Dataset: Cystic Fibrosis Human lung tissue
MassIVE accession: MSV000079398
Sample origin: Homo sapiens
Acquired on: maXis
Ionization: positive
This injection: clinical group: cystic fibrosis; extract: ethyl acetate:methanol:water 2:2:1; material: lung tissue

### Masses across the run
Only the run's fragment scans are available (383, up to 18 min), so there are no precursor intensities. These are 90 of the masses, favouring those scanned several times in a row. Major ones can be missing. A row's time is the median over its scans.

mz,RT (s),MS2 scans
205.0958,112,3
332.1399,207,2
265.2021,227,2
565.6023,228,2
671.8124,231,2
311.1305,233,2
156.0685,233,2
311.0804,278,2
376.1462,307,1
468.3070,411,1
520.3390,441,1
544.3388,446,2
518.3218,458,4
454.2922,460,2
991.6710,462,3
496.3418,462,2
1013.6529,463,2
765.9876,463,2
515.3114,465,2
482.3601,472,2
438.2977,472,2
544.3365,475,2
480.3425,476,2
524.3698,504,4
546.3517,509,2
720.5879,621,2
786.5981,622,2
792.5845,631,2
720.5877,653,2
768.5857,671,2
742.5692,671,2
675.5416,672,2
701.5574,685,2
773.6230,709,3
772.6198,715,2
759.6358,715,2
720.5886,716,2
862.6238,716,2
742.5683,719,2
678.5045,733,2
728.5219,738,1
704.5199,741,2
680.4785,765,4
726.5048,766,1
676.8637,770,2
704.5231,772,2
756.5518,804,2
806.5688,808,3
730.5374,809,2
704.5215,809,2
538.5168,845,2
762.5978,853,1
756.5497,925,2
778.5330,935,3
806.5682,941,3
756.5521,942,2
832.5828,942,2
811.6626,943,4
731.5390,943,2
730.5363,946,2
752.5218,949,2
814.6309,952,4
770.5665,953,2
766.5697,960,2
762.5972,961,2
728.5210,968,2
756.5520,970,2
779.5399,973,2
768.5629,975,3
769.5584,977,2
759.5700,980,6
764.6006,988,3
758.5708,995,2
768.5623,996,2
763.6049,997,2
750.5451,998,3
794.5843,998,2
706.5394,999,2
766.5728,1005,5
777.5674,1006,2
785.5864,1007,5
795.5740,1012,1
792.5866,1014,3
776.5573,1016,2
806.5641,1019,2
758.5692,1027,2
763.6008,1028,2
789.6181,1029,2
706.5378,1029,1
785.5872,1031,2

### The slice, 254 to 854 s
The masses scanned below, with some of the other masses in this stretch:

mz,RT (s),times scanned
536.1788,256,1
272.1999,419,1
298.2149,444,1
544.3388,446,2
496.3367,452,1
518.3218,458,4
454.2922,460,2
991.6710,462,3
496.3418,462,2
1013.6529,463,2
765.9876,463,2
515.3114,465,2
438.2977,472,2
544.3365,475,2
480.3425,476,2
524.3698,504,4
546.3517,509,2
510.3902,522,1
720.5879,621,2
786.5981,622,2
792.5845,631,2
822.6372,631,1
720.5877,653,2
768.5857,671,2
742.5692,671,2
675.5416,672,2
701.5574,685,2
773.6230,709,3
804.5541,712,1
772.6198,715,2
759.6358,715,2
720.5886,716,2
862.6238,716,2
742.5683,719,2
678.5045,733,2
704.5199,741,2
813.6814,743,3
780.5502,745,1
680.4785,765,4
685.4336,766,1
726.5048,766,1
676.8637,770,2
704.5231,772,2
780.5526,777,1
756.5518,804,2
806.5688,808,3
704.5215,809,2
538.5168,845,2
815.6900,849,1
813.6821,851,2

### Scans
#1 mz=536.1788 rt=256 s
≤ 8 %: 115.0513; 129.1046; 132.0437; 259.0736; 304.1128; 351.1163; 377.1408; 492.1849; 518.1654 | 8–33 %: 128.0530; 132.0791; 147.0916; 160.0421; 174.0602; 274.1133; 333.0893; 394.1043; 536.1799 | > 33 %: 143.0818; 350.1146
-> [M+H]+ of C23H29N5O8S; probably CCN1CCN(C(=O)NC(C(=O)NC(C(=O)O)C2NC(C(=O)O)C(C)(C)S2)c2ccccc2)C(=O)C1=O or a near isomer. Class: Carboxylic acids and derivatives.
Peaks: 128.0530 C6H10NS+; 132.0437 C8H6NO+; 143.0818 C6H11N2O2+; 147.0916 C9H11N2+; 160.0421 C6H10NO2S+; 333.0893 C16H17N2O4S+; 536.1799 C23H30N5O8S+ precursor

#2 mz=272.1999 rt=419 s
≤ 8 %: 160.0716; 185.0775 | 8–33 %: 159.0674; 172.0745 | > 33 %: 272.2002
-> Tentatively 2-Nonylquinolin-4(1h)-One, CCCCCCCCCc1cc(=O)c2ccccc2[nH]1 (C18H25NO, [M+H]+). Class: Quinolines and derivatives.
Peaks: 159.0674 C10H9NO+•; 172.0745 C11H10NO+; 272.2002 C18H26NO+ precursor
Chance of each structure for C18H25NO [M+H]+: 2-Nonylquinolin-4(1h)-One, CCCCCCCCCc1cc(=O)c2ccccc2[nH]1 (0.62); 3-methyl-2-octyl-1H-quinolin-4-one, CCCCCCCCc1[nH]c2ccccc2c(=O)c1C (0.04); none of these (0.34)

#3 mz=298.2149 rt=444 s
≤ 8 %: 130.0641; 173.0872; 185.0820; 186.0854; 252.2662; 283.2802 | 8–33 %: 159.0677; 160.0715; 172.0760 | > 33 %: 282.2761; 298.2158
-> Likely formula C20H27NO ([M+H]+, ion C20H28NO+).

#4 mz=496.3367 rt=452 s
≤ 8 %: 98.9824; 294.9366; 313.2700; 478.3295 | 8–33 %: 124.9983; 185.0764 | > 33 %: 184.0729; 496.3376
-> Best ion formula, uncertain: C24H51NO7P+. This ion alone may not settle the call.
Peaks: 478.3295 C24H49NO6P+; 496.3376 C24H51NO7P+ precursor

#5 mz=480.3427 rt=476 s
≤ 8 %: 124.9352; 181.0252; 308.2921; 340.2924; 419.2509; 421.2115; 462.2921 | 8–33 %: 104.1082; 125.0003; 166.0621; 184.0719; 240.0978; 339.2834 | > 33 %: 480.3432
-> Likely formula C24H50NO6P ([M+H]+, ion C24H51NO6P+). A better scan would help confirm this.
Peaks: 166.0621 C5H13NO3P+; 181.0252 C5H10O5P+; 240.0978 C8H19NO5P+; 480.3432 C24H51NO6P+ precursor

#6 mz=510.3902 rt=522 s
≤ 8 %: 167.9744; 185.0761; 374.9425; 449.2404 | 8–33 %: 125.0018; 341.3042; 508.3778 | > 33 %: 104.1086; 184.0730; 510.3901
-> Probably LPC O-18:0, C26H56NO6P, as [M+H]+.
Peaks: 341.3042 C21H41O3+; 510.3901 C26H57NO6P+ precursor

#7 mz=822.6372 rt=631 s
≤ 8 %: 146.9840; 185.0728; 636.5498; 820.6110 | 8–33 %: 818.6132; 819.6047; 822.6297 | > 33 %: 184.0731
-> Likely formula C48H88NO7P ([M+H]+, ion C48H89NO7P+). A better scan would help confirm this.
Peaks: 636.5498 C39H75NO3P+; 822.6297 C48H89NO7P+ precursor

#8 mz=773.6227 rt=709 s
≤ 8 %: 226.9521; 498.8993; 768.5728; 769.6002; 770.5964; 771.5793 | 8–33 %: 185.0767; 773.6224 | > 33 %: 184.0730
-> A weak lead: PC O-36:2, C44H86NO7P, [M+H]+. What was isolated is the M+1 isotope of that ion.

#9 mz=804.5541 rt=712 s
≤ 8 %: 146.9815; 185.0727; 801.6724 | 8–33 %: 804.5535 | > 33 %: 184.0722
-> Probably PC 38:7, C46H78NO8P, as [M+H]+. A better scan would help confirm this.

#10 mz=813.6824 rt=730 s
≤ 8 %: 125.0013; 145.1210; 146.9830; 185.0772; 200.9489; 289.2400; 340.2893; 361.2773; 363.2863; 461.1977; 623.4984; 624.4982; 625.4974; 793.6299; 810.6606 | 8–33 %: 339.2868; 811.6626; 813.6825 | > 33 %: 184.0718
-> Probably SM 42:2;O2, C47H93N2O6P, as [M+H]+.
Peaks: 145.1210 C8H17O2+; 339.2868 C21H39O3+; 625.4974 C37H70O5P+; 813.6825 C47H94N2O6P+ precursor

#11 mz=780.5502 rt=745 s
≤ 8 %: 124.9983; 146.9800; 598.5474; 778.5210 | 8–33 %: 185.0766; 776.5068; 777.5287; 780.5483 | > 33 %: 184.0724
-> Likely formula C44H78NO8P ([M+H]+, ion C44H79NO8P+). A better scan would help confirm this.

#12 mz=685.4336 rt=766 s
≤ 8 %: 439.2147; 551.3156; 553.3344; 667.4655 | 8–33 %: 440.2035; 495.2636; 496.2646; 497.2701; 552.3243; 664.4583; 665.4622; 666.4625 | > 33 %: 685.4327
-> Best ion formula, uncertain: C42H63NaO4P+.

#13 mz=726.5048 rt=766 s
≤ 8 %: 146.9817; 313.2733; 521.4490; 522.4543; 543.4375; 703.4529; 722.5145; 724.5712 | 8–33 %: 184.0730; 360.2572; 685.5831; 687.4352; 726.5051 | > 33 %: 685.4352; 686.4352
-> Best ion formula, uncertain: C40H73NO8P+. A better scan would help confirm this. Some main peaks are unassigned, so the spectrum may be mixed.

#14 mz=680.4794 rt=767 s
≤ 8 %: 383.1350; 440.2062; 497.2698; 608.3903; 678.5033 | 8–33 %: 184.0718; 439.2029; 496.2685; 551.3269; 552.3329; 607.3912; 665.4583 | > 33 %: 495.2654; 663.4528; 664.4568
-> [M+NH4]+ of C42H63O4P, probably Tris(2,4-di-tert-butylphenyl)phosphate, CC(C)(C)c1ccc(OP(=O)(Oc2ccc(C(C)(C)C)cc2C(C)(C)C)Oc2ccc(C(C)(C)C)cc2C(C)(C)C)c(C(C)(C)C)c1.
Peaks: 439.2029 C26H32O4P+; 495.2654 C30H40O4P+; 551.3269 C34H48O4P+; 607.3912 C38H56O4P+; 608.3903 C37H55NO4P+; 663.4528 C42H64O4P+
Chance of each structure for C42H63O4P [M+NH4]+: Tris(2,4-di-tert-butylphenyl)phosphate, CC(C)(C)c1ccc(OP(=O)(Oc2ccc(C(C)(C)C)cc2C(C)(C)C)Oc2ccc(C(C)(C)C)cc2C(C)(C)C)c(C(C)(C)C)c1 (0.78); none of these (0.22)

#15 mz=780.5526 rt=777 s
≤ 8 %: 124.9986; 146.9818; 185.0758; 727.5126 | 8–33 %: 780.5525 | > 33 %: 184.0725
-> Best ion formula, uncertain: C44H79NO8P+. A better scan would help confirm this.

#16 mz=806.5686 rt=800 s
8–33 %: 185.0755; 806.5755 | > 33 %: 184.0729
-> Likely formula C46H80NO8P ([M+H]+, ion C46H81NO8P+).

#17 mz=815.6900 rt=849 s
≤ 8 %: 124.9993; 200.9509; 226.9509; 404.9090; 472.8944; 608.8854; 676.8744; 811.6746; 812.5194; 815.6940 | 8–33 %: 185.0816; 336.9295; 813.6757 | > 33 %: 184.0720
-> A weak lead: SM 42:2;O2, C47H93N2O6P, [M+H]+. What was isolated is the M+2 isotope of that ion.

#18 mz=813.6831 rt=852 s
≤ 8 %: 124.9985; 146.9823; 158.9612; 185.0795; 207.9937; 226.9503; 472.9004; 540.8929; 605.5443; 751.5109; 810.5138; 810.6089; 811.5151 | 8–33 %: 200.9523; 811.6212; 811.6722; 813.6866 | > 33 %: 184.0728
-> Probably SM 42:2;O2, C47H93N2O6P, as [M+H]+.

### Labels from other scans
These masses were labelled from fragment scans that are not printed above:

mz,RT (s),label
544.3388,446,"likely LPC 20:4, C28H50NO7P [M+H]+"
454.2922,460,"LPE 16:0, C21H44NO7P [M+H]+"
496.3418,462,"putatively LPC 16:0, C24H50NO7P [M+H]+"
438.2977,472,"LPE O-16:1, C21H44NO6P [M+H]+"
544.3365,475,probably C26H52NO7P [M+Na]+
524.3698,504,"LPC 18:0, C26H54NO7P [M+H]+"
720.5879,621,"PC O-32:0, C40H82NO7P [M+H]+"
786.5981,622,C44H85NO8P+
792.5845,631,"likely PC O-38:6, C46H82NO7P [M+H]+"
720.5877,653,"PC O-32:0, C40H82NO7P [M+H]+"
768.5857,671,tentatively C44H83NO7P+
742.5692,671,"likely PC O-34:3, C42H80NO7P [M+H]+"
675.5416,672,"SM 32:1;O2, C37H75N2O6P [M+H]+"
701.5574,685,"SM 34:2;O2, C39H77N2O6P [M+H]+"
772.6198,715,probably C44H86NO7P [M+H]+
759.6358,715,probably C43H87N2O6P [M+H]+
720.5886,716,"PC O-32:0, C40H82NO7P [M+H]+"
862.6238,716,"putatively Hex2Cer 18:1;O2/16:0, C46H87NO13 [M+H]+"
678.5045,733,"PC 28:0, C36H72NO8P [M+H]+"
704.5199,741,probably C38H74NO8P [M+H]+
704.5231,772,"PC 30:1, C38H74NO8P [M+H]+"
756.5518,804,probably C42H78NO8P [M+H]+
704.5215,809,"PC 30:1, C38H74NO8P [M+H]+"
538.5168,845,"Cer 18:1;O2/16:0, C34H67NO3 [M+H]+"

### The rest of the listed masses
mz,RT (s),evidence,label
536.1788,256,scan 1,"likely CCN1CCN(C(=O)NC(C(=O)NC(C(=O)O)C2NC(C(=O)O)C(C)(C)S2)c2ccccc2)C(=O)C1=O or an isomer, C23H29N5O8S [M+H]+"
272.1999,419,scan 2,"tentatively 2-Nonylquinolin-4(1h)-One, C18H25NO [M+H]+"
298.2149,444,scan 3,probably C20H27NO [M+H]+
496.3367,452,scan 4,tentatively C24H51NO7P+
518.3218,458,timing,probably [M+Na]+ of the molecule that gives 496.3418 (putatively LPC 16:0)
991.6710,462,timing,probably [2M+H]+ of the molecule that gives 496.3418 (putatively LPC 16:0)
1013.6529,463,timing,probably [2M+Na]+ of the molecule that gives 496.3418 (putatively LPC 16:0)
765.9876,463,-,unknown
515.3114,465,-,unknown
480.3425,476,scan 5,probably C24H50NO6P [M+H]+
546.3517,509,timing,probably [M+Na]+ of the molecule that gives 524.3698 (LPC 18:0)
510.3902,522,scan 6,"likely LPC O-18:0, C26H56NO6P [M+H]+"
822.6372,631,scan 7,probably C48H88NO7P [M+H]+
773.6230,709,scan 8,perhaps an isotope peak of C44H87NO7P+
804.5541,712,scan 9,"likely PC 38:7, C46H78NO8P [M+H]+"
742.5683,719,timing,probably [M+Na]+ of the molecule that gives 720.5886 (PC O-32:0)
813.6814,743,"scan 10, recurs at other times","likely SM 42:2;O2, C47H93N2O6P [M+H]+ (perhaps background, or a peak's tail)"
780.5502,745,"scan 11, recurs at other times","probably C44H78NO8P [M+H]+ (perhaps background, or a peak's tail)"
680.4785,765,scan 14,"likely Tris(2,4-di-tert-butylphenyl)phosphate, C42H63O4P [M+NH4]+, usually a lab contaminant"
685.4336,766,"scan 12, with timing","probably [M+Na]+ of the molecule that gives 680.4785 (likely Tris(2,4-di-tert-butylphenyl)phosphate), usually a lab contaminant"
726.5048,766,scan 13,tentatively C40H73NO8P+ (the spectrum may be mixed)
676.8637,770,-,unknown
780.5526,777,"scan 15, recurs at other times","tentatively C44H79NO8P+ (perhaps background, or a peak's tail)"
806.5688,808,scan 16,probably C46H80NO8P [M+H]+
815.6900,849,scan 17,perhaps an isotope peak of C47H94N2O6P+
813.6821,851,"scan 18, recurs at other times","likely SM 42:2;O2, C47H93N2O6P [M+H]+ (perhaps background, or a peak's tail)"

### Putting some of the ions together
- At 462 s, 4 masses probably come from one molecule, putatively LPC 16:0 (C24H50NO7P): 496.3418 [M+H]+, 518.3218 [M+Na]+, 991.6710 [2M+H]+ and 1013.6529 [2M+Na]+.
- At 504 s, 2 masses probably come from one molecule, LPC 18:0 (C26H54NO7P): 524.3698 [M+H]+ and 546.3517 [M+Na]+.
- At 716 s, 2 masses probably come from one molecule, PC O-32:0 (C40H82NO7P): 720.5886 [M+H]+ and 742.5683 [M+Na]+.
- At 765 s, 2 masses probably come from one molecule, likely Tris(2,4-di-tert-butylphenyl)phosphate (C42H63O4P), usually a lab contaminant: 680.4785 [M+NH4]+ and 685.4336 [M+Na]+.